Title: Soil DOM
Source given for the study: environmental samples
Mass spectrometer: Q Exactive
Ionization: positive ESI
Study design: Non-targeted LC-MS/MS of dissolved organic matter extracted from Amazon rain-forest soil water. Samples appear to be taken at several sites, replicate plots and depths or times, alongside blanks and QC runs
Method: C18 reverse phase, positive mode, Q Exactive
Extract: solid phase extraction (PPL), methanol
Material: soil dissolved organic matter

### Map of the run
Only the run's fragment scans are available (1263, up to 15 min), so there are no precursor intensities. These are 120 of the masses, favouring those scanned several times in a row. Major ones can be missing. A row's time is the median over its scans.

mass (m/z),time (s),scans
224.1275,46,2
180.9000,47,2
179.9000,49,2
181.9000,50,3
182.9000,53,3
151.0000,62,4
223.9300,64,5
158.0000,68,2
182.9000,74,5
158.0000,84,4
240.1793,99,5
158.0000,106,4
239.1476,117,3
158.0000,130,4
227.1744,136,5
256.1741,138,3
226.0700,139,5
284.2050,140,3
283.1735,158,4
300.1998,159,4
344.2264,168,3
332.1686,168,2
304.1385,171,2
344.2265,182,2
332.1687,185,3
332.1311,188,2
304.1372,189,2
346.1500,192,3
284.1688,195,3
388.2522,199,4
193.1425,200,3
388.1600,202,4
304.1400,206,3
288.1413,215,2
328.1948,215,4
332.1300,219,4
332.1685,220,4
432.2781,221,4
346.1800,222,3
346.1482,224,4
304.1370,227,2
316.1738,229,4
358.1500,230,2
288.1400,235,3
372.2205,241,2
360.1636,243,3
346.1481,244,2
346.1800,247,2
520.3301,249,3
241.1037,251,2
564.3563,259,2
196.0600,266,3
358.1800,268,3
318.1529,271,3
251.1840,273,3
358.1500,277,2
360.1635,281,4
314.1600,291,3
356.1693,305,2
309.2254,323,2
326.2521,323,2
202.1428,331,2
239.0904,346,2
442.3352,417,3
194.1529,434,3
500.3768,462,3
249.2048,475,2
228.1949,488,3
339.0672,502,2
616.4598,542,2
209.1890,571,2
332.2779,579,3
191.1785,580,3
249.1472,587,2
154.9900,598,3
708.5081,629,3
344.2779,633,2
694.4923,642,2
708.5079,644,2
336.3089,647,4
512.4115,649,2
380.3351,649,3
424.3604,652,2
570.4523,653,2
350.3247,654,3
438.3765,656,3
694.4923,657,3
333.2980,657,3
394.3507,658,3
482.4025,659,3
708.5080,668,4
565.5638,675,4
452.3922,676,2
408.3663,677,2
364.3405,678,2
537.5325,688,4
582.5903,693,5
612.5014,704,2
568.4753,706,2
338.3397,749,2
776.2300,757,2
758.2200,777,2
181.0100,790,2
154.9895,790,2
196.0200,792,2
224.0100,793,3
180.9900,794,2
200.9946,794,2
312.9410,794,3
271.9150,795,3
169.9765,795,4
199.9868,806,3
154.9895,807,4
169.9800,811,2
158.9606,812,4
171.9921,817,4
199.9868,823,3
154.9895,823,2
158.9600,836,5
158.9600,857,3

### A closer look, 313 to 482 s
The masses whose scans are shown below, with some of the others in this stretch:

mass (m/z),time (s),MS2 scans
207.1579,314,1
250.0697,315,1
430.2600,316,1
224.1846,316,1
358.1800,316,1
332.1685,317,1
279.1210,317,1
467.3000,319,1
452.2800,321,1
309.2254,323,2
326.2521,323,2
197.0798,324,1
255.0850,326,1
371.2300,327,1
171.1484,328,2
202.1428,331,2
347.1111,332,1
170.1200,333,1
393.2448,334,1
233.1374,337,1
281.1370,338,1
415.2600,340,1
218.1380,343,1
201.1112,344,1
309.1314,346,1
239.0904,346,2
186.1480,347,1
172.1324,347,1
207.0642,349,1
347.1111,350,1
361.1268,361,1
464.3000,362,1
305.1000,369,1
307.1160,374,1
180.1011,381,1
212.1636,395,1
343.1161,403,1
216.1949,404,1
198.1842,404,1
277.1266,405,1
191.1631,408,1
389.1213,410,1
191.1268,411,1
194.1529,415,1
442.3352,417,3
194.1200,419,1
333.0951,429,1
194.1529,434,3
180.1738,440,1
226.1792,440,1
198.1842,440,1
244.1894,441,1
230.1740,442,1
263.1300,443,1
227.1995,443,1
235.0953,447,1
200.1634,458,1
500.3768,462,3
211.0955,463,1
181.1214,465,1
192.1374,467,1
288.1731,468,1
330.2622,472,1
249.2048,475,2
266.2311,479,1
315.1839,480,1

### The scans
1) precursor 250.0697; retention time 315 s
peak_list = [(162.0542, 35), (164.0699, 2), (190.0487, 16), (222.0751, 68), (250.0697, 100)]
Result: The ion is C12H12NO5+. (p = 0.96).
Fragment ions:
- 162.0542: C9H8NO2+ loss of C3H4O3
- 190.0487: C10H8NO3+ loss of C2H4O2
- 222.0751: C11H12NO4+ loss of CO
- 250.0697: C12H12NO5+ precursor

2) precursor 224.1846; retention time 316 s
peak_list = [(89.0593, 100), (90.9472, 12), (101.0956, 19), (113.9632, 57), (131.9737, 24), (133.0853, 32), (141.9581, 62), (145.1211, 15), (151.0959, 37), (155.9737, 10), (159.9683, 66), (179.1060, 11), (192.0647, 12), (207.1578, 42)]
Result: Best structure, with high confidence: Triethylene glycol monobutyl ether, CCCCOCCOCCOCCO (C10H22O4, [M+NH4]+). Much of the strong signal is not assigned to this ion.

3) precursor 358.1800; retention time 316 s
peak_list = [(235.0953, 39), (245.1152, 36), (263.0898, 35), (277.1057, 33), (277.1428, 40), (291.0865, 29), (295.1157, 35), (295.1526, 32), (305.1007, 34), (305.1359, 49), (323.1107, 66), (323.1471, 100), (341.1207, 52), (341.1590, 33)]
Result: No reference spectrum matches. No formula scored well.

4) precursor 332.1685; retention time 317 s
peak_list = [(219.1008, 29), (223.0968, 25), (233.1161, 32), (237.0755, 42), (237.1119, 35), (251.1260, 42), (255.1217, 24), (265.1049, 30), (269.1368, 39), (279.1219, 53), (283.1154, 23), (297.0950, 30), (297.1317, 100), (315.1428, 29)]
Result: Ion C15H26NO7+, likely [M+NH4]+ of C15H22O7; structure open. (p = 0.96).
Fragment ions:
- 219.1008: C13H15O3+
- 233.1161: C14H17O3+
- 237.0755: C12H13O5+
- 237.1119: C13H17O4+
- 251.1260: C14H19O4+
- 255.1217: C13H19O5+ loss of C2H7NO2
- 265.1049: C14H17O5+
- 269.1368: C14H21O5+ loss of CH5NO2
- 279.1219: C15H19O5+ loss of 2 H2O + NH3
- 283.1154: C14H19O6+
- 297.1317: C15H21O6+ loss of H2O + NH3
- 315.1428: C15H23O7+ loss of NH3

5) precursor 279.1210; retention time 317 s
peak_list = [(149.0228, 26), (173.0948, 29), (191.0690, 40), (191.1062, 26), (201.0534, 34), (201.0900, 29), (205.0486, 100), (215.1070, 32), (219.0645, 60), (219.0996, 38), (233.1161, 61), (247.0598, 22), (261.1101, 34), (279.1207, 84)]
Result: The ion is C15H19O5+. (p = 1.00).
Fragment ions:
- 149.0228: C8H5O3+
- 173.0948: C12H13O+
- 191.0690: C11H11O3+ loss of C4H8O2
- 191.1062: C12H15O2+ loss of C3H4O3
- 201.0534: C12H9O3+
- 201.0900: C13H13O2+ loss of C2H6O3
- 205.0486: C11H9O4+ loss of C4H10O
- 219.0645: C12H11O4+ loss of C3H8O
- 219.0996: C13H15O3+ loss of C2H4O2
- 233.1161: C14H17O3+ loss of CH2O2
- 261.1101: C15H17O4+ loss of H2O
- 279.1207: C15H19O5+ precursor

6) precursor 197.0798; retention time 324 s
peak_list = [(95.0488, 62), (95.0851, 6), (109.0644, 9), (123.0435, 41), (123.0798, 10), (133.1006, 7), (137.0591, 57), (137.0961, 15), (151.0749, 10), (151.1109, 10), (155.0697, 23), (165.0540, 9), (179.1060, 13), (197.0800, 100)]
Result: The ion is C10H13O4+. (p = 0.99).
Fragment ions:
- 95.0488: C6H7O+
- 95.0851: C7H11+
- 109.0644: C7H9O+ loss of C3H4O3
- 123.0435: C7H7O2+ loss of C3H6O2
- 123.0798: C8H11O+ loss of C2H2O3
- 137.0591: C8H9O2+ loss of C2H4O2
- 151.0749: C9H11O2+ loss of CH2O2
- 155.0697: C8H11O3+ loss of C2H2O
- 165.0540: C9H9O3+ loss of CH4O
- 197.0800: C10H13O4+ precursor

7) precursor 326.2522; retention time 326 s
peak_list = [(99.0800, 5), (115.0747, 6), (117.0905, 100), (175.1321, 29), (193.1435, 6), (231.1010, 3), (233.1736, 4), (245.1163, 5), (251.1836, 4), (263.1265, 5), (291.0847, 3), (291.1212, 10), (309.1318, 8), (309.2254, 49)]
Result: Ion C15H36NO6+, likely [M+NH4]+ of C15H32O6; structure open. (p = 0.99). Class: Organooxygen compounds.
Fragment ions:
- 99.0800: C6H11O+
- 115.0747: C6H11O2+
- 117.0905: C6H13O2+
- 175.1321: C9H19O3+
- 193.1435: C9H21O4+
- 233.1736: C12H25O4+
- 309.2254: C15H33O6+ loss of NH3

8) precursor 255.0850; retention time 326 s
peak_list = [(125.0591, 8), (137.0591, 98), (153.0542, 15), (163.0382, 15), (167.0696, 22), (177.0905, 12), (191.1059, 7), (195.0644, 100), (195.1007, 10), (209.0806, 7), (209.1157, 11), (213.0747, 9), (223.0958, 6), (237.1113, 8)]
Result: Ion C12H15O6+, likely [M+H]+ of C12H14O6; structure open. (p = 0.84).
Fragment ions:
- 125.0591: C7H9O2+
- 137.0591: C8H9O2+
- 153.0542: C8H9O3+
- 163.0382: C9H7O3+ loss of C3H8O3
- 167.0696: C9H11O3+ loss of C3H4O3
- 177.0905: C11H13O2+ loss of CH2O4
- 195.0644: C10H11O4+ loss of C2H4O2
- 209.0806: C11H13O4+ loss of CH2O2
- 213.0747: C10H13O5+ loss of C2H2O

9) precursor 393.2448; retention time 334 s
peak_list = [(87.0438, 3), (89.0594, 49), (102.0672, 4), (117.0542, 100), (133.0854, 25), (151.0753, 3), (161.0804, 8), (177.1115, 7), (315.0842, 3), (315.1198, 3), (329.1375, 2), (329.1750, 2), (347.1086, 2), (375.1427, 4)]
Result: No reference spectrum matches. No formula scored well. Fragments with one fitting formula: 161.0804 C7H13O4+, 133.0854 C6H13O3+, 117.0542 C5H9O3+, 89.0594 C4H9O2+. Commonly read as 133.0854 (polyethylene glycol unit), 89.0594 (polyethylene glycol unit), though other structures fit.

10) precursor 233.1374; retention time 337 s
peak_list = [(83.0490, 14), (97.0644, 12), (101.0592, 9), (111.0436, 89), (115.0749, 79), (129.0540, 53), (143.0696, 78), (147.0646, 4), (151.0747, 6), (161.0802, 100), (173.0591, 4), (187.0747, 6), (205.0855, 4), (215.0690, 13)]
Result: Ion C11H21O5+, likely [M+H]+ of C11H20O5; structure open. (p = 0.99).
Fragment ions:
- 83.0490: C5H7O+
- 97.0644: C6H9O+
- 101.0592: C5H9O2+
- 111.0436: C6H7O2+
- 115.0749: C6H11O2+
- 129.0540: C6H9O3+
- 143.0696: C7H11O3+ loss of C4H10O2
- 147.0646: C6H11O4+ loss of C5H10O
- 151.0747: C9H11O2+
- 161.0802: C7H13O4+ loss of C4H8O
Chance of each structure for C11H20O5 [M+H]+:
- 26% 6-O-(4-hydroxybutyl) 1-O-methyl hexanedioate, COC(=O)CCCCC(=O)OCCCCO
- 16% 7-(4-hydroxybutoxy)-7-oxoheptanoic acid, O=C(O)CCCCCC(=O)OCCCCO
- 3% neopentyl glycol adipate, CC(C)(CO)COC(=O)CCCCC(=O)O
- 55% other

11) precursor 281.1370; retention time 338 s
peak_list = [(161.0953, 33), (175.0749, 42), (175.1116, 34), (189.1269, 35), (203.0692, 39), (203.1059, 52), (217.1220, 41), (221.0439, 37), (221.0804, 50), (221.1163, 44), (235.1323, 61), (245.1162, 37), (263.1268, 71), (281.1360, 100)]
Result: The ion is C15H21O5+. (p = 1.00).
Fragment ions:
- 161.0953: C11H13O+
- 175.0749: C11H11O2+
- 175.1116: C12H15O+
- 189.1269: C13H17O+ loss of C2H4O4
- 203.0692: C12H11O3+
- 203.1059: C13H15O2+ loss of C2H6O3
- 217.1220: C14H17O2+ loss of CH2O2 + H2O
- 221.0804: C12H13O4+ loss of C3H8O
- 221.1163: C13H17O3+ loss of C2H4O2
- 235.1323: C14H19O3+ loss of CH2O2
- 245.1162: C15H17O3+ loss of 2 H2O
- 263.1268: C15H19O4+ loss of H2O
- 281.1360: C15H21O5+ precursor

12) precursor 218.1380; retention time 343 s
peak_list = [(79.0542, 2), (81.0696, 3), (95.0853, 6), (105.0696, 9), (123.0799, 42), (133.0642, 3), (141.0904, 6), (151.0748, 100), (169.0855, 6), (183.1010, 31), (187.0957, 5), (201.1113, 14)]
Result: The ion is C10H20NO4+. (p = 1.00).
Fragment ions:
- 95.0853: C7H11+
- 105.0696: C8H9+
- 123.0799: C8H11O+
- 141.0904: C8H13O2+ loss of C2H7NO2
- 151.0748: C9H11O2+
- 169.0855: C9H13O3+
- 183.1010: C10H15O3+ loss of H2O + NH3
- 187.0957: C9H15O4+ loss of CH5N
- 201.1113: C10H17O4+ loss of NH3

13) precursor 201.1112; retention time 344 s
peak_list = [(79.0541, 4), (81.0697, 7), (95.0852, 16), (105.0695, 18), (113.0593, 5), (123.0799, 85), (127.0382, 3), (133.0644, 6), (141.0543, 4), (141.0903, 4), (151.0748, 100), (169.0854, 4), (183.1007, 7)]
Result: The ion is C10H17O4+. (p = 1.00).
Fragment ions:
- 79.0541: C6H7+
- 81.0697: C6H9+
- 95.0852: C7H11+
- 105.0695: C8H9+
- 113.0593: C6H9O2+ loss of C4H8O2
- 123.0799: C8H11O+ loss of C2H6O3
- 133.0644: C9H9O+
- 141.0903: C8H13O2+ loss of C2H4O2
- 151.0748: C9H11O2+
- 169.0854: C9H13O3+ loss of CH4O
- 183.1007: C10H15O3+ loss of H2O

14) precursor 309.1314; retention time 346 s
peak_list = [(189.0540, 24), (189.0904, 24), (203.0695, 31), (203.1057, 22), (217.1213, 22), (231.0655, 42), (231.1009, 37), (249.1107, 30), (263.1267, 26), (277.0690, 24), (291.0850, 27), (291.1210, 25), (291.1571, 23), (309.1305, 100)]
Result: Tentative composition C16H21O6+. (p = 0.56).
Fragment ions:
- 189.0540: C11H9O3+
- 189.0904: C12H13O2+
- 203.0695: C12H11O3+
- 203.1057: C13H15O2+
- 217.1213: C14H17O2+ loss of C2H4O4
- 231.1009: C14H15O3+ loss of C2H6O3
- 249.1107: C14H17O4+ loss of C2H4O2
- 263.1267: C15H19O4+ loss of CH2O2
- 291.1210: C16H19O5+ loss of H2O
- 309.1305: C16H21O6+ precursor

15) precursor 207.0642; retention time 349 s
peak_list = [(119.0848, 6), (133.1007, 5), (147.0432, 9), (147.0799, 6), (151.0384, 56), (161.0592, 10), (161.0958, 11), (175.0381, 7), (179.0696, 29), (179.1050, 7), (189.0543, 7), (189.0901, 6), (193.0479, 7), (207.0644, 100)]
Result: The ion is C11H11O4+. (p = 1.00).
Fragment ions:
- 119.0848: C9H11+ loss of C2O4
- 147.0432: C9H7O2+ loss of C2H4O2
- 151.0384: C8H7O3+ loss of C3H4O
- 161.0592: C10H9O2+ loss of CH2O2
- 175.0381: C10H7O3+ loss of CH4O
- 179.0696: C10H11O3+ loss of CO
- 189.0543: C11H9O3+ loss of H2O
- 193.0479: C10H9O4+ loss of CH2
- 207.0644: C11H11O4+ precursor

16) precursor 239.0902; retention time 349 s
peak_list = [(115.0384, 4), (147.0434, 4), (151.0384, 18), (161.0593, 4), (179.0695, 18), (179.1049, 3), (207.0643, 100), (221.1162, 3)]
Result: Ion C12H15O5+, likely [M+H]+ of C12H14O5; structure open. (p = 0.99).
Fragment ions:
- 115.0384: C5H7O3+
- 151.0384: C8H7O3+ loss of C4H8O2
- 161.0593: C10H9O2+ loss of C2H6O3
- 179.0695: C10H11O3+ loss of C2H4O2
- 207.0643: C11H11O4+ loss of CH4O

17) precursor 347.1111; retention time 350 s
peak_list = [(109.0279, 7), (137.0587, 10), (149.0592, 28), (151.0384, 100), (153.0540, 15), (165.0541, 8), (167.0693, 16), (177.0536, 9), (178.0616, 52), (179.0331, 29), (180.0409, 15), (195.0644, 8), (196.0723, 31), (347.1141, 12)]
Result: Ion C18H19O7+, likely [M+H]+ of C18H18O7; structure open. (p = 0.91).
Fragment ions:
- 109.0279: C6H5O2+
- 137.0587: C8H9O2+
- 149.0592: C9H9O2+
- 151.0384: C8H7O3+
- 153.0540: C8H9O3+
- 165.0541: C9H9O3+
- 167.0693: C9H11O3+
- 177.0536: C10H9O3+
- 178.0616: C10H10O3+•
- 179.0331: C9H7O4+
- 180.0409: C9H8O4+•
- 195.0644: C10H11O4+
- 196.0723: C10H12O4+•
- 347.1141: C18H19O7+ precursor
Chance of each structure for C18H18O7 [M+H]+:
- 16% COc1cc(C(=O)C(CO)Oc2ccc(C=O)cc2OC)ccc1O (in silico)
- 84% other

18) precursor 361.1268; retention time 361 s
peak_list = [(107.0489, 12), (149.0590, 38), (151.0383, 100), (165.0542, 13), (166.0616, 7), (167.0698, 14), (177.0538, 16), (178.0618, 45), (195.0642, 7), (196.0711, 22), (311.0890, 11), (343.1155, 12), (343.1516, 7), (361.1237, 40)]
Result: Ion C19H21O7+, likely [M+H]+ of C19H20O7; structure open. (p = 0.81).
Fragment ions:
- 107.0489: C7H7O+
- 149.0590: C9H9O2+
- 151.0383: C8H7O3+
- 165.0542: C9H9O3+
- 167.0698: C9H11O3+
- 177.0538: C10H9O3+
- 178.0618: C10H10O3+•
- 195.0642: C10H11O4+
- 196.0711: C10H12O4+•
- 311.0890: C18H15O5+
- 343.1155: C19H19O6+ loss of H2O
- 361.1237: C19H21O7+ precursor
Chance of each structure for C19H20O7 [M+H]+:
- 7% COc1cc(C(=O)C(CO)Oc2ccc(C(C)=O)cc2OC)ccc1O (in silico)
- 4% COc1cc(C(=O)C(CO)Oc2ccccc2OC)ccc1OC(C)=O
- 89% other

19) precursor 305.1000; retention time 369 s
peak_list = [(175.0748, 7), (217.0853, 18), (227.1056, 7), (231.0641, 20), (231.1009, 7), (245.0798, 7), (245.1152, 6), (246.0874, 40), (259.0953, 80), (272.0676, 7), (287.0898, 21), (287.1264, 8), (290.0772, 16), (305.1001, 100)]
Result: Ion C16H17O6+, likely [M+H]+ of C16H16O6; structure open. (p = 0.97).
Fragment ions:
- 175.0748: C11H11O2+
- 217.0853: C13H13O3+ loss of C3H4O3
- 227.1056: C15H15O2+ loss of CH2O4
- 231.0641: C13H11O4+ loss of C3H6O2
- 231.1009: C14H15O3+ loss of C2H2O3
- 245.0798: C14H13O4+ loss of C2H4O2
- 246.0874: C14H14O4+•
- 259.0953: C15H15O4+ loss of CH2O2
- 287.0898: C16H15O5+ loss of H2O
- 290.0772: C15H14O6+•
- 305.1001: C16H17O6+ precursor

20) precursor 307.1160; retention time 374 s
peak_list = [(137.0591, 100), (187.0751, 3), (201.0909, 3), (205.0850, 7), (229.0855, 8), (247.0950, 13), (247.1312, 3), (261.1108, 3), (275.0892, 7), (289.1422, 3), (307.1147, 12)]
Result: The ion is C16H19O6+. (p = 0.97).
Fragment ions:
- 137.0591: C8H9O2+
- 205.0850: C12H13O3+
- 229.0855: C14H13O3+ loss of C2H6O3
- 247.0950: C14H15O4+ loss of C2H4O2
- 275.0892: C15H15O5+ loss of CH4O
- 307.1147: C16H19O6+ precursor

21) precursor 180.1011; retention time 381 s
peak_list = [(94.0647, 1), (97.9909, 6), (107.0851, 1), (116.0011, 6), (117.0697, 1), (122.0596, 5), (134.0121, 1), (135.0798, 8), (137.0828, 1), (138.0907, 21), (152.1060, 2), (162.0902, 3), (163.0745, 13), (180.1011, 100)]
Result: Ion C10H14NO2+, likely [M+H]+ of C10H13NO2; structure open. (p = 0.85).
Fragment ions:
- 122.0596: C7H8NO+ loss of C3H6O
- 135.0798: C9H11O+ loss of CH3NO
- 138.0907: C8H12NO+ loss of C2H2O
- 152.1060: C9H14NO+ loss of CO
- 162.0902: C10H12NO+ loss of H2O
- 163.0745: C10H11O2+ loss of NH3
- 180.1011: C10H14NO2+ precursor

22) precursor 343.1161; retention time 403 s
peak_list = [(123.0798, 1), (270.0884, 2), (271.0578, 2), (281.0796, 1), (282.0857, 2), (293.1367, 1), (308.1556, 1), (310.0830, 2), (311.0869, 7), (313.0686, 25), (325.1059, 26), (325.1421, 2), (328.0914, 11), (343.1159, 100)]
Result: Ion C19H19O6+, likely [M+H]+ of C19H18O6; structure open. (p = 0.87).
Fragment ions:
- 123.0798: C8H11O+
- 281.0796: C17H13O4+ loss of C2H6O2
- 313.0686: C17H13O6+ loss of C2H6
- 325.1059: C19H17O5+ loss of H2O
- 343.1159: C19H19O6+ precursor
Chance of each structure for C19H18O6 [M+H]+:
- 4% zapotin, COc1cccc(OC)c1-c1cc(=O)c2c(OC)c(OC)ccc2o1
- 4% Scutellarein tetramethyl ether, COc1ccc(-c2cc(=O)c3c(OC)c(OC)c(OC)cc3o2)cc1
- 3% 6-Demethoxytangeretin, COc1ccc(-c2cc(=O)c3c(OC)cc(OC)c(OC)c3o2)cc1
- 89% other

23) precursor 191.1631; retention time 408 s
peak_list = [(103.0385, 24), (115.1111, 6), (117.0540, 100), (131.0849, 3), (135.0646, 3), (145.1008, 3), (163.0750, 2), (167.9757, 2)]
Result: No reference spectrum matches. No formula scored well. Fragments with one fitting formula: 115.1111 C7H15O+.

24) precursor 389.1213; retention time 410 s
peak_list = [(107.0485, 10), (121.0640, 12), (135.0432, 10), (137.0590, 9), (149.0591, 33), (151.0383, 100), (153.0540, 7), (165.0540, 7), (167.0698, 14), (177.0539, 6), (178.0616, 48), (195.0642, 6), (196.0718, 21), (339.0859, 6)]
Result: Ion C20H21O8+, likely [M+H]+ of C20H20O8; structure open. (p = 0.88).
Fragment ions:
- 107.0485: C7H7O+
- 121.0640: C8H9O+
- 135.0432: C8H7O2+
- 137.0590: C8H9O2+
- 149.0591: C9H9O2+
- 151.0383: C8H7O3+
- 153.0540: C8H9O3+
- 165.0540: C9H9O3+
- 167.0698: C9H11O3+
- 177.0539: C10H9O3+
- 178.0616: C10H10O3+•
- 195.0642: C10H11O4+
- 196.0718: C10H12O4+•
- 339.0859: C19H15O6+
Chance of each structure for C20H20O8 [M+H]+:
- 13% COc1cc(C(=O)C(CO)Oc2ccc(C=CC(=O)O)cc2OC)ccc1O (in silico)
- 87% other

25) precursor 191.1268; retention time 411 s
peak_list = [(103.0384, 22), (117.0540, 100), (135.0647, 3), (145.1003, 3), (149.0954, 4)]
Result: Ion C9H19O4+, likely [M+H]+ of C9H18O4; structure open. (p = 0.94).
Fragment ions:
- 103.0384: C4H7O3+ loss of C5H12O
- 117.0540: C5H9O3+ loss of C4H10O

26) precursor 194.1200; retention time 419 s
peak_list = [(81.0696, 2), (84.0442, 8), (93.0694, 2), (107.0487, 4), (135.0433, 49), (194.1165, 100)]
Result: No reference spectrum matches. No formula scored well.

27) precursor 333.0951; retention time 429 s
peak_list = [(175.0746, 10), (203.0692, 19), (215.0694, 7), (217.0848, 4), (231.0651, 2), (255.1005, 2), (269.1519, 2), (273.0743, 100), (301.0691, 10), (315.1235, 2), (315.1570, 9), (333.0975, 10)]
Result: The ion is C17H17O7+. (p = 0.95).
Fragment ions:
- 175.0746: C11H11O2+
- 203.0692: C12H11O3+
- 215.0694: C13H11O3+
- 217.0848: C13H13O3+
- 273.0743: C15H13O5+ loss of C2H4O2
- 301.0691: C16H13O6+ loss of CH4O
- 333.0975: C17H17O7+ precursor

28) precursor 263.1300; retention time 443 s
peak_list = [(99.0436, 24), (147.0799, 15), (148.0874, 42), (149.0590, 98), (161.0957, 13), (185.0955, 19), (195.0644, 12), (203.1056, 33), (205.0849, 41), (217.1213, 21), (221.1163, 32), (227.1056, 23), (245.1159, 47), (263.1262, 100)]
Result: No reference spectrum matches. No formula scored well. Fragments with one fitting formula: 99.0436 C5H7O2+.

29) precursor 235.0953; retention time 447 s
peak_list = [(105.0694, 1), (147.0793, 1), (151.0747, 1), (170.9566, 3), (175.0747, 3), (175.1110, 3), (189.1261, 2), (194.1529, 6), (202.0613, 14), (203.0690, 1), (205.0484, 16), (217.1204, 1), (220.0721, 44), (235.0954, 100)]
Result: The ion is C13H15O4+. (p = 1.00).
Fragment ions:
- 175.0747: C11H11O2+ loss of C2H4O2
- 202.0613: C12H10O3+•
- 205.0484: C11H9O4+ loss of C2H6
- 220.0721: C12H12O4+•
- 235.0954: C13H15O4+ precursor

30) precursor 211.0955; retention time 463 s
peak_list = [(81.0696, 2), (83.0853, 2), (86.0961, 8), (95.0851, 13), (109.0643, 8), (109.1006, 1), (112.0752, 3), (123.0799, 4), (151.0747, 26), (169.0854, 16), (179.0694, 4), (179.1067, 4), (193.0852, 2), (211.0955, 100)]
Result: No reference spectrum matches. No formula scored well. Neutral losses: CH4O to 179.0694, C2H2O to 169.0854, C2H4O2 to 151.0747. Fragments with one fitting formula: 169.0854 C9H13O3+, 151.0747 C9H11O2+, 123.0799 C8H11O+, 109.0643 C7H9O+, 95.0851 C7H11+, 83.0853 C6H11+, 81.0696 C6H9+.

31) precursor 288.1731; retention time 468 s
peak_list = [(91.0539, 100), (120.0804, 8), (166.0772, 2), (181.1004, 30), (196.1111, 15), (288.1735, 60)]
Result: Putatively Tribenzylamine (C21H21N, [M+H]+): c1ccc(CN(Cc2ccccc2)Cc2ccccc2)cc1.
Fragment ions:
- 91.0539: C7H7+ benzyl/tropylium
- 120.0804: C8H10N+
- 181.1004: C14H13+
- 196.1111: C14H14N+ loss of C7H8
- 288.1735: C21H22N+ precursor

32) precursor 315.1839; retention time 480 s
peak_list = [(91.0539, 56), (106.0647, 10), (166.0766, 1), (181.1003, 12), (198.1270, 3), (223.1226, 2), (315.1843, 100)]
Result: The ion is C22H23N2+. (p = 1.00).
Fragment ions:
- 91.0539: C7H7+
- 106.0647: C7H8N+
- 181.1003: C14H13+
- 198.1270: C14H16N+
- 315.1843: C22H23N2+ precursor

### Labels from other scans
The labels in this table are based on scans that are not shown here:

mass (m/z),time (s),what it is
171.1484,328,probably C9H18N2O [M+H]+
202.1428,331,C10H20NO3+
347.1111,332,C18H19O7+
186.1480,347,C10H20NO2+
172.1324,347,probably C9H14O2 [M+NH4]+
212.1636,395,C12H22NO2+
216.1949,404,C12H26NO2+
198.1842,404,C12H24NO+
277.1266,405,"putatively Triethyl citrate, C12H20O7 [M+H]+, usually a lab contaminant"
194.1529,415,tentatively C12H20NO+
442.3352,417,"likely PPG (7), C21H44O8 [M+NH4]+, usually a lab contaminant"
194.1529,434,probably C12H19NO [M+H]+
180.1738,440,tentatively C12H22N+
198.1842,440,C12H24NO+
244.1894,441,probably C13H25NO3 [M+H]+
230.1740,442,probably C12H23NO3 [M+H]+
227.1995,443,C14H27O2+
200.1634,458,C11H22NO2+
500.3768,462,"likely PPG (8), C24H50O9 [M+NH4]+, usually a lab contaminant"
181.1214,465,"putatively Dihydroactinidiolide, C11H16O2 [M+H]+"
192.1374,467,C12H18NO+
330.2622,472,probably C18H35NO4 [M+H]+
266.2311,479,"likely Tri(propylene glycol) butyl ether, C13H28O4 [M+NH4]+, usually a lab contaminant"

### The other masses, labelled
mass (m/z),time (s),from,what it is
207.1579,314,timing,"probably [M+H]+ of the molecule that gives 224.1846 (likely Triethylene glycol monobutyl ether), usually a lab contaminant"
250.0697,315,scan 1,C12H12NO5+
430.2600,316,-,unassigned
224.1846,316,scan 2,"likely Triethylene glycol monobutyl ether, C10H22O4 [M+NH4]+ (the spectrum may be mixed), usually a lab contaminant"
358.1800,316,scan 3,unassigned
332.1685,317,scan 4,probably C15H22O7 [M+NH4]+
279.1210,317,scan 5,C15H19O5+
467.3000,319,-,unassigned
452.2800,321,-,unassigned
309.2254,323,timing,probably [M+H]+ of the molecule that gives 326.2521 (C15H32O6)
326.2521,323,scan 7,probably C15H32O6 [M+NH4]+
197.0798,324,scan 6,C10H13O4+
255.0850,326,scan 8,probably C12H14O6 [M+H]+
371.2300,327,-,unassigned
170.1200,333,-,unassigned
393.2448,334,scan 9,unassigned
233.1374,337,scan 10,probably C11H20O5 [M+H]+
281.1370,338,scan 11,C15H21O5+
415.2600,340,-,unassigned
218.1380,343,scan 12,C10H20NO4+
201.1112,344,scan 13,C10H17O4+
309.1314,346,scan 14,tentatively C16H21O6+
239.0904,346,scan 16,probably C12H14O5 [M+H]+
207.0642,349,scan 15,C11H11O4+
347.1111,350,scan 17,probably C18H18O7 [M+H]+
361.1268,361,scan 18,probably C19H20O7 [M+H]+
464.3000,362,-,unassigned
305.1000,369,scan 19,probably C16H16O6 [M+H]+
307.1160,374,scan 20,C16H19O6+
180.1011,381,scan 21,probably C10H13NO2 [M+H]+
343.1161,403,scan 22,probably C19H18O6 [M+H]+
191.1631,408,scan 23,unassigned
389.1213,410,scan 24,probably C20H20O8 [M+H]+
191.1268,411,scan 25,probably C9H18O4 [M+H]+
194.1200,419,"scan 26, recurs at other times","unassigned (perhaps background, or a peak's tail)"
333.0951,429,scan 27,C17H17O7+
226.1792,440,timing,probably [M+H-H2O]+ of the molecule that gives 244.1894 (C13H25NO3)
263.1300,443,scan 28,unassigned
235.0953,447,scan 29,C13H15O4+
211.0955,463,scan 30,unassigned
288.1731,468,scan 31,"putatively Tribenzylamine, C21H21N [M+H]+, usually a lab contaminant"
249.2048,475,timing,"probably [M+H]+ of the molecule that gives 266.2311 (likely Tri(propylene glycol) butyl ether), usually a lab contaminant"
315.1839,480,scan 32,C22H23N2+

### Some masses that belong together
- At 316 s, 2 masses probably come from one molecule, likely Triethylene glycol monobutyl ether (C10H22O4), usually a lab contaminant: 224.1846 [M+NH4]+ and 207.1579 [M+H]+.
- At 323 s, 2 masses probably come from one molecule, C15H32O6: 326.2521 [M+NH4]+ and 309.2254 [M+H]+.
- At 441 s, 2 masses probably come from one molecule, C13H25NO3: 244.1894 [M+H]+ and 226.1792 [M+H-H2O]+.
- At 479 s, 2 masses probably come from one molecule, likely Tri(propylene glycol) butyl ether (C13H28O4), usually a lab contaminant: 266.2311 [M+NH4]+ and 249.2048 [M+H]+.